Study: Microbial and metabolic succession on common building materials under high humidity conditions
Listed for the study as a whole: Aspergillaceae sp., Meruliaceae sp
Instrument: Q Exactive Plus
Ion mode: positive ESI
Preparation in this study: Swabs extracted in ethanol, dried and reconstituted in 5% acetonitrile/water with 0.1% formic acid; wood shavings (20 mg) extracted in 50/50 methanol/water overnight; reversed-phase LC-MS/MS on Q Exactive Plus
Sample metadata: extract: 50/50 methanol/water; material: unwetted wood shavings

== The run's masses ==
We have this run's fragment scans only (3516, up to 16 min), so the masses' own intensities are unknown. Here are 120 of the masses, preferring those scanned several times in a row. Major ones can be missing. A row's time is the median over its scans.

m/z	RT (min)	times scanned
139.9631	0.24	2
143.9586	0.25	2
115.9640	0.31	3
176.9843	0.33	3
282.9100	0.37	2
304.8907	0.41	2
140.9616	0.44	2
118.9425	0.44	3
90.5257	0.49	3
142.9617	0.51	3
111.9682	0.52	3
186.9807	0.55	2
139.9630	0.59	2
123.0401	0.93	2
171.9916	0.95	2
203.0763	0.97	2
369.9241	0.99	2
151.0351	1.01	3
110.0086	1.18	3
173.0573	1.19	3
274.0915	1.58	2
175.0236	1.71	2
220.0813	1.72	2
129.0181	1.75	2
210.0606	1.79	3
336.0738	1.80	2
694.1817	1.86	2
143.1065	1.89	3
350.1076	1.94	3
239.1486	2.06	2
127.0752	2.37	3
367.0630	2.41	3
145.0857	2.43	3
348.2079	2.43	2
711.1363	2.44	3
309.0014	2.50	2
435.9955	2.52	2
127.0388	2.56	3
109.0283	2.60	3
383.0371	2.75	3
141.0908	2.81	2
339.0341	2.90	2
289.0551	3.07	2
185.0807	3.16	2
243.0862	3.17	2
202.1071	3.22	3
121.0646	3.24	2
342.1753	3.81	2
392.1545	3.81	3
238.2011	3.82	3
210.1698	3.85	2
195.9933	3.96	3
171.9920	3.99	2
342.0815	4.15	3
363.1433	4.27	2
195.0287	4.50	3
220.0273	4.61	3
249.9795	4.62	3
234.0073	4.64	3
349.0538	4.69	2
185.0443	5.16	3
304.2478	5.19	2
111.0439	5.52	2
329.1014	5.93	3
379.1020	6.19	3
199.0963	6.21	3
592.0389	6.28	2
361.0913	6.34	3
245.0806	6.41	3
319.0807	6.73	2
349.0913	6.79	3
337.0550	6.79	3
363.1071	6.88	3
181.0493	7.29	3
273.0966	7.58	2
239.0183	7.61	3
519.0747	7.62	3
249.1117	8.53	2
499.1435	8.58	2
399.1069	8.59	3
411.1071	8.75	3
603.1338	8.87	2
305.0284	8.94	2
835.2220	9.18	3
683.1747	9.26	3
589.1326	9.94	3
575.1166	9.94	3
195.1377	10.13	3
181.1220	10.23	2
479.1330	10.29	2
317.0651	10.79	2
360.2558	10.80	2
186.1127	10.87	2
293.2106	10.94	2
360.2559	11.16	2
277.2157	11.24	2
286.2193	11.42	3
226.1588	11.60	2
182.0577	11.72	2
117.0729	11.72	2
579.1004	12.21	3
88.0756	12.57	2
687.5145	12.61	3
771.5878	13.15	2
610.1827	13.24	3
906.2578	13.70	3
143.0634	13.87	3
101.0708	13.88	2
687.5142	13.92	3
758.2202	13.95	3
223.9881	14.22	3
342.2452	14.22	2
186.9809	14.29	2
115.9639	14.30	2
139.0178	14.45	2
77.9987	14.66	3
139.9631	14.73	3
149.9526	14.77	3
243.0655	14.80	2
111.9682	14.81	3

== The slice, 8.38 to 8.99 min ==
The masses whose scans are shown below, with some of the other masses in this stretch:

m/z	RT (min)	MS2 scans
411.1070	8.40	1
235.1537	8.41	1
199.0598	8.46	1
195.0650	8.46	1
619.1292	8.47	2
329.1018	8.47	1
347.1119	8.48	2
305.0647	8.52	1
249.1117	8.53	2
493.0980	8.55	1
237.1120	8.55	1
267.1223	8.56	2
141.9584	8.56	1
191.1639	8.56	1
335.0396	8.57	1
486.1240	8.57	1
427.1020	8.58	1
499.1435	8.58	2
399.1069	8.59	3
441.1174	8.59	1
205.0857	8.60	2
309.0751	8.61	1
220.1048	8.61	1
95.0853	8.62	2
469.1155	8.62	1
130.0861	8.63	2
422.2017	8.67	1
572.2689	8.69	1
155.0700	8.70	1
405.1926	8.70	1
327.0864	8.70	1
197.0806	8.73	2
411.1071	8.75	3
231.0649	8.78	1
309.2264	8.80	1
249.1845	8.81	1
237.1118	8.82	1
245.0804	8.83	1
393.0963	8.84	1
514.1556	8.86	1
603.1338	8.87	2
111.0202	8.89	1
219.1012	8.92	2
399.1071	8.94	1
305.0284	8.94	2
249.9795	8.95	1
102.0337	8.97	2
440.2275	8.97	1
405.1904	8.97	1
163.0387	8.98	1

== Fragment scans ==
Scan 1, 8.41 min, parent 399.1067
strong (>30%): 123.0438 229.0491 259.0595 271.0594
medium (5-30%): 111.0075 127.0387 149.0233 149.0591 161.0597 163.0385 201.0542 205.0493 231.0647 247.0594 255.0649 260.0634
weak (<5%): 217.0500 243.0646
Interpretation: Ion C21H19O8+, likely [M+H]+ of C21H18O8; structure open.
Possible structures for C21H18O8 [M+H]+ (probability): Oc1cc(O)c(C2c3ccc(O)cc3OC(c3ccc(O)c(O)c3)C2O)c(O)c1, p=0.18; Oc1ccc(C2c3c(O)cc(O)cc3OC(c3ccc(O)c(O)c3)C2O)c(O)c1, p=0.09; not listed, p=0.73
Fragment ions: 111.0075 C5H3O3+; 123.0438 C7H7O2+; 127.0387 C6H7O3+; 149.0233 C8H5O3+; 149.0591 C9H9O2+; 161.0597 C10H9O2+; 163.0385 C9H7O3+; 201.0542 C12H9O3+ (loss of C9H10O5); 205.0493 C11H9O4+ (loss of C10H10O4); 217.0500 C12H9O4+ (loss of C9H10O4); 229.0491 C13H9O4+ (loss of C8H10O4); 231.0647 C13H11O4+ (loss of C8H8O4); 243.0646 C14H11O4+ (loss of C7H8O4); 247.0594 C13H11O5+ (loss of C8H8O3); 255.0649 C15H11O4+ (loss of C6H8O4); 259.0595 C14H11O5+ (loss of C7H8O3); 271.0594 C15H11O5+ (loss of C6H8O3)

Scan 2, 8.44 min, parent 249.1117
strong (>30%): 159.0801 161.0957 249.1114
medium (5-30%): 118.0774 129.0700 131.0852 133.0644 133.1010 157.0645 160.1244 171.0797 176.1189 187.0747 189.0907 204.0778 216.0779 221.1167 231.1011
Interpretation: Composition C14H17O4+; not identified further.
Fragment ions: 118.0774 C9H10+•; 129.0700 C10H9+ (loss of C4H8O4); 131.0852 C10H11+ (loss of C4H6O4); 133.0644 C9H9O+ (loss of C5H8O3); 133.1010 C10H13+ (loss of C4H4O4); 157.0645 C11H9O+ (loss of C3H8O3); 159.0801 C11H11O+ (loss of C3H6O3); 161.0957 C11H13O+ (loss of C3H4O3); 171.0797 C12H11O+ (loss of C2H6O3); 187.0747 C12H11O2+ (loss of C2H6O2); 189.0907 C12H13O2+ (loss of C2H4O2); 204.0778 C12H12O3+•; 221.1167 C13H17O3+ (loss of CO); 231.1011 C14H15O3+ (loss of H2O); 249.1114 precursor

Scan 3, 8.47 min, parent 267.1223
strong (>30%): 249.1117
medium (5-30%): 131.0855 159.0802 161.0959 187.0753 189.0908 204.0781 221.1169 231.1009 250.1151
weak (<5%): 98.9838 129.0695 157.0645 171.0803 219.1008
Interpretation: Ion C14H19O5+, likely [M+H]+ of C14H18O5; structure open.
Fragment ions: 129.0695 C10H9+ (loss of C4H10O5); 131.0855 C10H11+ (loss of C4H8O5); 157.0645 C11H9O+; 159.0802 C11H11O+ (loss of C3H8O4); 161.0959 C11H13O+ (loss of C3H6O4); 187.0753 C12H11O2+; 189.0908 C12H13O2+ (loss of C2H6O3); 219.1008 C13H15O3+ (loss of CH4O2); 221.1169 C13H17O3+ (loss of CH2O2); 231.1009 C14H15O3+ (loss of 2 H2O); 249.1117 C14H17O4+ (loss of H2O)

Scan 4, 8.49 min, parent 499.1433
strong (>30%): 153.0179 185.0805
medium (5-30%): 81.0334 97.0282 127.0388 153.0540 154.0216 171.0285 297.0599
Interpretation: Ion C22H27O13+, likely [M+H]+ of C22H26O13; structure open. Class: Organooxygen compounds.
Possible structures for C22H26O13 [M+H]+ (probability): COc1cc(OC2OC(COC(=O)c3cc(O)c(O)c(O)c3)C(O)C(O)C2O)cc(OC)c1OC, p=0.44; COc1cc(OC)c(OC2OC(COC(=O)c3cc(O)c(O)c(O)c3)C(O)C(O)C2O)c(OC)c1, p=0.03; not listed, p=0.53
Fragment ions: 81.0334 C5H5O+; 97.0282 C5H5O2+; 127.0388 C6H7O3+; 153.0179 C7H5O4+; 153.0540 C8H9O3+; 171.0285 C7H7O5+; 185.0805 C9H13O4+; 297.0599 C13H13O8+

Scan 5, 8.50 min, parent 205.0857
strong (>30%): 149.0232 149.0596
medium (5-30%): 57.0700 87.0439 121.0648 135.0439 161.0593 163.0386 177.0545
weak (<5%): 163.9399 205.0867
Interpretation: Composition C12H13O3+; not identified further. Class: Benzene and substituted derivatives.
Fragment ions: 57.0700 C4H9+ (loss of C8H4O3); 87.0439 C4H7O2+ (loss of C8H6O); 121.0648 C8H9O+ (loss of C4H4O2); 135.0439 C8H7O2+ (loss of C4H6O); 149.0232 C8H5O3+ (loss of C4H8); 149.0596 C9H9O2+ (loss of C3H4O); 161.0593 C10H9O2+ (loss of C2H4O); 163.0386 C9H7O3+ (loss of C3H6); 177.0545 C10H9O3+ (loss of C2H4); 205.0867 precursor

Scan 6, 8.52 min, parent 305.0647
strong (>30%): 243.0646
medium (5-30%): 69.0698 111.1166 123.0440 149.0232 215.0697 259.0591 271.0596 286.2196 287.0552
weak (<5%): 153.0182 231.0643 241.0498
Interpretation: Tentative composition C15H13O7+. This scan alone may not settle the call.
Fragment ions: 123.0440 C7H7O2+ (loss of C8H6O5); 149.0232 C8H5O3+ (loss of C7H8O4); 153.0182 C7H5O4+ (loss of C8H8O3); 215.0697 C13H11O3+ (loss of C2H2O4); 241.0498 C14H9O4+ (loss of CH2O2 + H2O); 243.0646 C14H11O4+ (loss of CH2O3); 259.0591 C14H11O5+ (loss of CH2O2); 287.0552 C15H11O6+ (loss of H2O)

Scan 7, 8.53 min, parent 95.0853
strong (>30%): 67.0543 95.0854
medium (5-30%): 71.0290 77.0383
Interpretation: Composition C7H11+; not identified further. Possibly formed in the source.
Fragment ions: 67.0543 C5H7+ (loss of C2H4); 95.0854 precursor

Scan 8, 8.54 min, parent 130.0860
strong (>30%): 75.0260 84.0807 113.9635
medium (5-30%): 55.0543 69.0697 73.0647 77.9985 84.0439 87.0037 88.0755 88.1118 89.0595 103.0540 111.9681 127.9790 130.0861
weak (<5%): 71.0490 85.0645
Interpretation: Ion C6H12NO2+, likely [M+H]+ of C6H11NO2; structure open.

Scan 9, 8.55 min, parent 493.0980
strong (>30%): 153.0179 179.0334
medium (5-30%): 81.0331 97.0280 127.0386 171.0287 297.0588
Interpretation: Ion C22H21O13+, likely [M+H]+ of C22H20O13; structure open.
Possible structures for C22H20O13 [M+H]+ (probability): O=C(OCC1OC(Oc2cc(O)c3c(=O)ccoc3c2)C(O)C(O)C1O)c1cc(O)c(O)c(O)c1, p=0.19; O=C(OCC1OC(Oc2cc3ccc(=O)oc3cc2O)C(O)C(O)C1O)c1cc(O)c(O)c(O)c1, p=0.11; not listed, p=0.70
Fragment ions: 81.0331 C5H5O+; 97.0280 C5H5O2+; 127.0386 C6H7O3+; 153.0179 C7H5O4+; 171.0287 C7H7O5+; 179.0334 C9H7O4+; 297.0588 C13H13O8+ (loss of C9H8O5)

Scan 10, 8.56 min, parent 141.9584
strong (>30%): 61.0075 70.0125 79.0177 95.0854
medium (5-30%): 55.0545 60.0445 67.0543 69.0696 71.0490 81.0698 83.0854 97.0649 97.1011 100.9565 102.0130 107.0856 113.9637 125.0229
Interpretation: Reads as iron adduct ion (FeC3H4NO2+). This scan alone may not settle the call.

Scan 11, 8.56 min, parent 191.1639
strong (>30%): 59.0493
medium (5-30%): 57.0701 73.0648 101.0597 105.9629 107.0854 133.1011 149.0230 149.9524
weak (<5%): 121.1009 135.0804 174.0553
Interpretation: Ion C10H23O3+, likely [M+H]+ of C10H22O3; structure open.
Possible structures for C10H22O3 [M+H]+ (probability): 1-(1-butoxypropan-2-yloxy)propan-2-ol, CCCCOCC(C)OCC(C)O, p=0.20; 2-(2-butoxypropoxy)propan-1-ol, CCCCOC(C)COC(C)CO, p=0.04; not listed, p=0.76
Fragment ions: 57.0701 C4H9+ (loss of C6H14O3); 59.0493 C3H7O+ (loss of C7H16O2); 73.0648 C4H9O+ (loss of C6H14O2); 101.0597 C5H9O2+; 107.0854 C8H11+

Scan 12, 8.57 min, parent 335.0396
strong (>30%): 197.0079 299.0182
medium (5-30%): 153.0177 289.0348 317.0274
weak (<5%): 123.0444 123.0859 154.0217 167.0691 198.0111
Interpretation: Tentative composition C15H11O9+.
Fragment ions: 153.0177 C7H5O4+ (loss of C8H6O5); 197.0079 C8H5O6+ (loss of C7H6O3); 289.0348 C14H9O7+ (loss of CH2O2); 317.0274 C15H9O8+ (loss of H2O)

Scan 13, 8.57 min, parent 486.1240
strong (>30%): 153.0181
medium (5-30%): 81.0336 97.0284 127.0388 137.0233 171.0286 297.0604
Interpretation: Ion C20H24NO13+, likely [M+NH4]+ of C20H20O13; structure open.
Fragment ions: 81.0336 C5H5O+; 97.0284 C5H5O2+; 127.0388 C6H7O3+; 137.0233 C7H5O3+; 153.0181 C7H5O4+; 171.0286 C7H7O5+; 297.0604 C13H13O8+ (loss of C7H11NO5)

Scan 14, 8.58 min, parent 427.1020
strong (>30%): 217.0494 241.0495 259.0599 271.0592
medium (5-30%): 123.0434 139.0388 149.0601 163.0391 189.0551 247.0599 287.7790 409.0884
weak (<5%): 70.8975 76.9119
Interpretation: Composition C22H19O9+; not identified further.
Possible structures for C22H18O9 [M+H]+ (probability): Oc1cc(C=Cc2c(O)cc(O)c(C=Cc3cc(O)c(O)c(O)c3)c2O)cc(O)c1O, p=0.05; Cc1cc(C2Oc3cc(O)cc(O)c3CC2O)c2cc(OC=O)cc(=O)c(O)c2c1O, p=0.05; not listed, p=0.90
Fragment ions: 123.0434 C7H7O2+; 139.0388 C7H7O3+; 149.0601 C9H9O2+; 163.0391 C9H7O3+; 189.0551 C11H9O3+; 217.0494 C12H9O4+; 241.0495 C14H9O4+ (loss of C8H10O5); 247.0599 C13H11O5+ (loss of C9H8O4); 259.0599 C14H11O5+ (loss of C8H8O4); 271.0592 C15H11O5+ (loss of C7H8O4)

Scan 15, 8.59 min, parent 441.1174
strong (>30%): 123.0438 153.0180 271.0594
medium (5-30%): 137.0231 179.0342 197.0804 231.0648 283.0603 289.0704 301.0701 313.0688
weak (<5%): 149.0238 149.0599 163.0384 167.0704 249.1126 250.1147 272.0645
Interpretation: Tentative composition C23H21O9+.
Fragment ions: 123.0438 C7H7O2+; 137.0231 C7H5O3+; 149.0238 C8H5O3+; 149.0599 C9H9O2+; 153.0180 C7H5O4+; 163.0384 C9H7O3+; 167.0704 C9H11O3+; 179.0342 C9H7O4+; 197.0804 C10H13O4+; 231.0648 C13H11O4+; 271.0594 C15H11O5+ (loss of C8H10O4); 283.0603 C16H11O5+ (loss of C7H10O4); 289.0704 C15H13O6+ (loss of C8H8O3); 301.0701 C16H13O6+ (loss of C7H8O3); 313.0688 C17H13O6+ (loss of C6H8O3)

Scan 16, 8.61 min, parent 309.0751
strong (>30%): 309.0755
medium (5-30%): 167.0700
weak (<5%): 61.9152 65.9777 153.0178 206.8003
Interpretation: Tentative composition C18H13O5+.

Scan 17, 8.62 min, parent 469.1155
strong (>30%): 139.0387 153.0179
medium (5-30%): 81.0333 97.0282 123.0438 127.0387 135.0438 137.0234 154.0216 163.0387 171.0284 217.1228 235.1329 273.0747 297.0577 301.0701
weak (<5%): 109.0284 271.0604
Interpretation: Small ions: 139.0387 C7H7O3+, 127.0387 C6H7O3+, 123.0438 C7H7O2+, 97.0282 C5H5O2+, 81.0333 C5H5O+.

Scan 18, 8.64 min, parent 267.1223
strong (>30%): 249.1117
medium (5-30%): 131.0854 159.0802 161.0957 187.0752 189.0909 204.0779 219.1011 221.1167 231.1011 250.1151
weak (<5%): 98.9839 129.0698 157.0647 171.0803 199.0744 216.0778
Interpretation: Ion C14H19O5+, likely [M+H]+ of C14H18O5; structure open.
Fragment ions: 129.0698 C10H9+ (loss of C4H10O5); 131.0854 C10H11+ (loss of C4H8O5); 157.0647 C11H9O+; 159.0802 C11H11O+ (loss of C3H8O4); 161.0957 C11H13O+ (loss of C3H6O4); 171.0803 C12H11O+; 187.0752 C12H11O2+; 189.0909 C12H13O2+ (loss of C2H6O3); 219.1011 C13H15O3+ (loss of CH4O2); 221.1167 C13H17O3+ (loss of CH2O2); 231.1011 C14H15O3+ (loss of 2 H2O); 249.1117 C14H17O4+ (loss of H2O)

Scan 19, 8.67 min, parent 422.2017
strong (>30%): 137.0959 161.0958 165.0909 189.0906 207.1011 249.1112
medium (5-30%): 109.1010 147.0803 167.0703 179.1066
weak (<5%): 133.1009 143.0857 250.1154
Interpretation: Ion C18H32NO10+, likely [M+NH4]+ of C18H28O10; structure open.
Possible structures for C18H28O10 [M+NH4]+ (probability): CC(=CC=CCC(C)C(O)CC(=O)O)C(=O)OC1OC(CO)C(O)C(O)C1O, p=0.06; CC(=CC=CCC(C)C(CC(=O)O)OC1OC(CO)C(O)C(O)C1O)C(=O)O, p=0.04; not listed, p=0.90
Fragment ions: 109.1010 C8H13+; 137.0959 C9H13O+; 143.0857 C11H11+; 147.0803 C10H11O+; 161.0958 C11H13O+; 165.0909 C10H13O2+; 167.0703 C9H11O3+; 179.1066 C11H15O2+; 189.0906 C12H13O2+; 207.1011 C12H15O3+

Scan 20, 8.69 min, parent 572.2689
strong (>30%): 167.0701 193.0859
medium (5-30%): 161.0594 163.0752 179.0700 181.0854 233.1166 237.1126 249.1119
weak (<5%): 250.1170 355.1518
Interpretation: Tentatively Ssioriside, COc1cc(CC(CO)C(COC2OCC(O)C(O)C2O)Cc2cc(OC)c(O)c(OC)c2)cc(OC)c1O or a related isomer (C27H38O12, [M+NH4]+). Class: Lignan glycosides.
Fragment ions: 161.0594 C10H9O2+; 163.0752 C10H11O2+; 167.0701 C9H11O3+; 179.0700 C10H11O3+; 181.0854 C10H13O3+; 193.0859 C11H13O3+; 233.1166 C14H17O3+; 237.1126 C13H17O4+; 249.1119 C14H17O4+

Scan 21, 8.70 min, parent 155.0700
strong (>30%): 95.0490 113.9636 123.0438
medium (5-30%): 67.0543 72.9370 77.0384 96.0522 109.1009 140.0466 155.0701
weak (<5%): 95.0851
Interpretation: Ion C8H11O3+, likely [M+H]+ of C8H10O3; structure open.
Possible structures for C8H10O3 [M+H]+ (probability): Syringol, COc1cccc(OC)c1O, p=0.22; not listed, p=0.78
Fragment ions: 67.0543 C5H7+ (loss of C3H4O3); 77.0384 C6H5+ (loss of C2H6O3); 95.0490 C6H7O+ (loss of C2H4O2); 123.0438 C7H7O2+ (loss of CH4O); 155.0701 precursor

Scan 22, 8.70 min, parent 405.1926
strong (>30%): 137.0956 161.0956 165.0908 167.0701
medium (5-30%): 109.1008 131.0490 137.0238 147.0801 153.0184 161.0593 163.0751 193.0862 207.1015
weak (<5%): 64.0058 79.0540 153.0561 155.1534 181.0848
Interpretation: Tentative composition C22H29O7+. This scan alone may not settle the call.
Fragment ions: 79.0540 C6H7+; 109.1008 C8H13+; 131.0490 C9H7O+; 137.0238 C7H5O3+; 137.0956 C9H13O+; 147.0801 C10H11O+; 153.0184 C7H5O4+; 161.0593 C10H9O2+; 161.0956 C11H13O+; 163.0751 C10H11O2+; 165.0908 C10H13O2+; 167.0701 C9H11O3+; 181.0848 C10H13O3+; 193.0862 C11H13O3+; 207.1015 C12H15O3+ (loss of C10H14O4)

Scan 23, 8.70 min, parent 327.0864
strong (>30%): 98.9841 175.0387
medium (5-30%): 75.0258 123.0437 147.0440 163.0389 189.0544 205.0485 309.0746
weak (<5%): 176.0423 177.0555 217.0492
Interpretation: Composition C18H15O6+; not identified further.
Fragment ions: 123.0437 C7H7O2+; 147.0440 C9H7O2+ (loss of C9H8O4); 163.0389 C9H7O3+ (loss of C9H8O3); 175.0387 C10H7O3+ (loss of C8H8O3); 189.0544 C11H9O3+ (loss of C7H6O3); 205.0485 C11H9O4+ (loss of C7H6O2); 217.0492 C12H9O4+ (loss of C6H6O2); 309.0746 C18H13O5+ (loss of H2O)

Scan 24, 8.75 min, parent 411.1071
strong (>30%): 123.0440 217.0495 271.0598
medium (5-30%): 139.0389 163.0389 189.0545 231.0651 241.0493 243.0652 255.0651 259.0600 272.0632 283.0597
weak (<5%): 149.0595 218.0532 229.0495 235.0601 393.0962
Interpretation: Composition C22H19O8+; not identified further.
Fragment ions: 123.0440 C7H7O2+; 139.0389 C7H7O3+; 163.0389 C9H7O3+; 189.0545 C11H9O3+; 217.0495 C12H9O4+ (loss of C10H10O4); 231.0651 C13H11O4+ (loss of C9H8O4); 241.0493 C14H9O4+ (loss of C8H10O4); 243.0652 C14H11O4+ (loss of C8H8O4); 255.0651 C15H11O4+ (loss of C7H8O4); 259.0600 C14H11O5+ (loss of C8H8O3); 271.0598 C15H11O5+ (loss of C7H8O3); 283.0597 C16H11O5+ (loss of C6H8O3)

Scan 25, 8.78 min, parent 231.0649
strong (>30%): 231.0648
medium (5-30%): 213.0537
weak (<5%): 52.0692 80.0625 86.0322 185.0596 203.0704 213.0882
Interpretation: Composition C13H11O4+; not identified further.
Fragment ions: 185.0596 C12H9O2+ (loss of CH2O2); 203.0704 C12H11O3+ (loss of CO); 213.0537 C13H9O3+ (loss of H2O); 231.0648 precursor

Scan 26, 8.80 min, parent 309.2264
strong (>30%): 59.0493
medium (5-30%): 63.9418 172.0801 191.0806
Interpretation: [M+H]+ of C15H32O6; best candidate, uncertain: PPG (5), CC(O)COC(C)COC(C)COC(C)COC(C)CO. Class: Organooxygen compounds.
Possible structures for C15H32O6 [M+H]+ (probability): PPG (5), CC(O)COC(C)COC(C)COC(C)COC(C)CO, p=0.60; CC(O)COC(C)COCC(C)OCC(C)OCC(C)O, p=0.05; CC(O)COCC(C)OC(C)COCC(C)OC(C)CO, p=0.05; not listed, p=0.30
Fragment ions: 59.0493 C3H7O+

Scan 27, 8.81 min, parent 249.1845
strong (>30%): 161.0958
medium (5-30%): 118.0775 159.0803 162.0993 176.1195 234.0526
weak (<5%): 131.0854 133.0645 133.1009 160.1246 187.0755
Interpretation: Ion C16H25O2+, likely [M+H]+ of C16H24O2; structure open.
Fragment ions: 118.0775 C9H10+•; 131.0854 C10H11+ (loss of C6H14O2); 133.0645 C9H9O+ (loss of C7H16O); 133.1009 C10H13+ (loss of C6H12O2); 161.0958 C11H13O+ (loss of C5H12O)

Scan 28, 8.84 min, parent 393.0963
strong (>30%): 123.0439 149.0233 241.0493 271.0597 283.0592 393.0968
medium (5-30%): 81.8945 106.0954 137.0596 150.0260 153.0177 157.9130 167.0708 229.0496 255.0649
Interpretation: Tentative composition C22H17O7+.
Fragment ions: 123.0439 C7H7O2+; 137.0596 C8H9O2+; 149.0233 C8H5O3+; 153.0177 C7H5O4+; 229.0496 C13H9O4+ (loss of C9H8O3); 241.0493 C14H9O4+ (loss of C8H8O3); 255.0649 C15H11O4+ (loss of C7H6O3); 271.0597 C15H11O5+ (loss of C7H6O2); 283.0592 C16H11O5+ (loss of C6H6O2); 393.0968 precursor

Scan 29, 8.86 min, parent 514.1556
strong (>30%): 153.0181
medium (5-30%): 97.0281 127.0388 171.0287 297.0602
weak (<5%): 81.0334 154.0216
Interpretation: Ion C22H28NO13+, likely [M+NH4]+ of C22H24O13; structure open.
Fragment ions: 81.0334 C5H5O+; 97.0281 C5H5O2+; 127.0388 C6H7O3+; 153.0181 C7H5O4+; 171.0287 C7H7O5+; 297.0602 C13H13O8+

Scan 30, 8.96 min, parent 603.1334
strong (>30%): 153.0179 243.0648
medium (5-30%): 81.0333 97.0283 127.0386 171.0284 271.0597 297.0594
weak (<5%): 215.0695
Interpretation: Composition C28H27O15+; not identified further.
Fragment ions: 81.0333 C5H5O+; 97.0283 C5H5O2+; 127.0386 C6H7O3+; 153.0179 C7H5O4+; 171.0284 C7H7O5+; 243.0648 C14H11O4+; 271.0597 C15H11O5+; 297.0594 C13H13O8+

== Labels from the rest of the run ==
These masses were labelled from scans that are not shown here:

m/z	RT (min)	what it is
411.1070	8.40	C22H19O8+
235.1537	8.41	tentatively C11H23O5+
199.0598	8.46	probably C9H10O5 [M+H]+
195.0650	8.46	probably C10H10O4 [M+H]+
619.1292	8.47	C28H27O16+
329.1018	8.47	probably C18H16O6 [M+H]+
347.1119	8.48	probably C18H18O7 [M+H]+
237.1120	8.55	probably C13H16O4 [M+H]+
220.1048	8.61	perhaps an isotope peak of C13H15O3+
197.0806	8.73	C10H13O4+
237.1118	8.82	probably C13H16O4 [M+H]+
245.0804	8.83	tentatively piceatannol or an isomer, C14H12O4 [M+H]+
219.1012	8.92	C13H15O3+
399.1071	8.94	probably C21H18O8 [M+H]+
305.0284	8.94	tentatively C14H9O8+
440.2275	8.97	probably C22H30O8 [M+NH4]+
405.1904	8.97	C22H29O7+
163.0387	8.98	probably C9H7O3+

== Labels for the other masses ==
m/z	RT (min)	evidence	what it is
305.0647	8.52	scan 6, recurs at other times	tentatively C15H13O7+ (perhaps background, or a peak's tail)
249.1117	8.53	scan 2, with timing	probably [M+H-H2O]+ of the molecule that gives 267.1223 (C14H18O5)
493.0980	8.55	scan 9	probably C22H20O13 [M+H]+
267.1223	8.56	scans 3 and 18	probably C14H18O5 [M+H]+
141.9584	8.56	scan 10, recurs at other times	probably an iron adduct ion (perhaps background, or a peak's tail)
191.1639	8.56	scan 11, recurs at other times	probably C10H22O3 [M+H]+ (perhaps background, or a peak's tail)
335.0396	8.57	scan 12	tentatively C15H11O9+
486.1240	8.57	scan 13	probably C20H20O13 [M+NH4]+
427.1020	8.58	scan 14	C22H19O9+
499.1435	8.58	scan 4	probably C22H26O13 [M+H]+
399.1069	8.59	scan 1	probably C21H18O8 [M+H]+
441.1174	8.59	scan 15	tentatively C23H21O9+
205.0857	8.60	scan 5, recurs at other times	C12H13O3+ (perhaps background, or a peak's tail)
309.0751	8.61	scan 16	tentatively C18H13O5+
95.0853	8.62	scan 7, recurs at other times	C7H11+ (perhaps background, or a peak's tail)
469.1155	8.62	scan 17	unknown
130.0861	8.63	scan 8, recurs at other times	probably C6H11NO2 [M+H]+ (perhaps background, or a peak's tail)
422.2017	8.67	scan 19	probably C18H28O10 [M+NH4]+
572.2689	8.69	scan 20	tentatively Ssioriside or an isomer, C27H38O12 [M+NH4]+
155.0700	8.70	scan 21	probably C8H10O3 [M+H]+
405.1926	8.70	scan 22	tentatively C22H29O7+
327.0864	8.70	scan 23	C18H15O6+
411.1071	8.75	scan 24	C22H19O8+
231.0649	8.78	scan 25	C13H11O4+
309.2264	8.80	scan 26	tentatively PPG (5), C15H32O6 [M+H]+, usually a lab contaminant
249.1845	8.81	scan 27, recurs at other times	probably C16H24O2 [M+H]+ (perhaps background, or a peak's tail)
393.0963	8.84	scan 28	tentatively C22H17O7+
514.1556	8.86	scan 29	probably C22H24O13 [M+NH4]+
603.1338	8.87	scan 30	C28H27O15+
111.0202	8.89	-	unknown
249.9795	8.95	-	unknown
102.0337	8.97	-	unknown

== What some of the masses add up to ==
- At 8.56 min, 2 masses probably come from one molecule, C14H18O5: 267.1223 [M+H]+ and 249.1117 [M+H-H2O]+.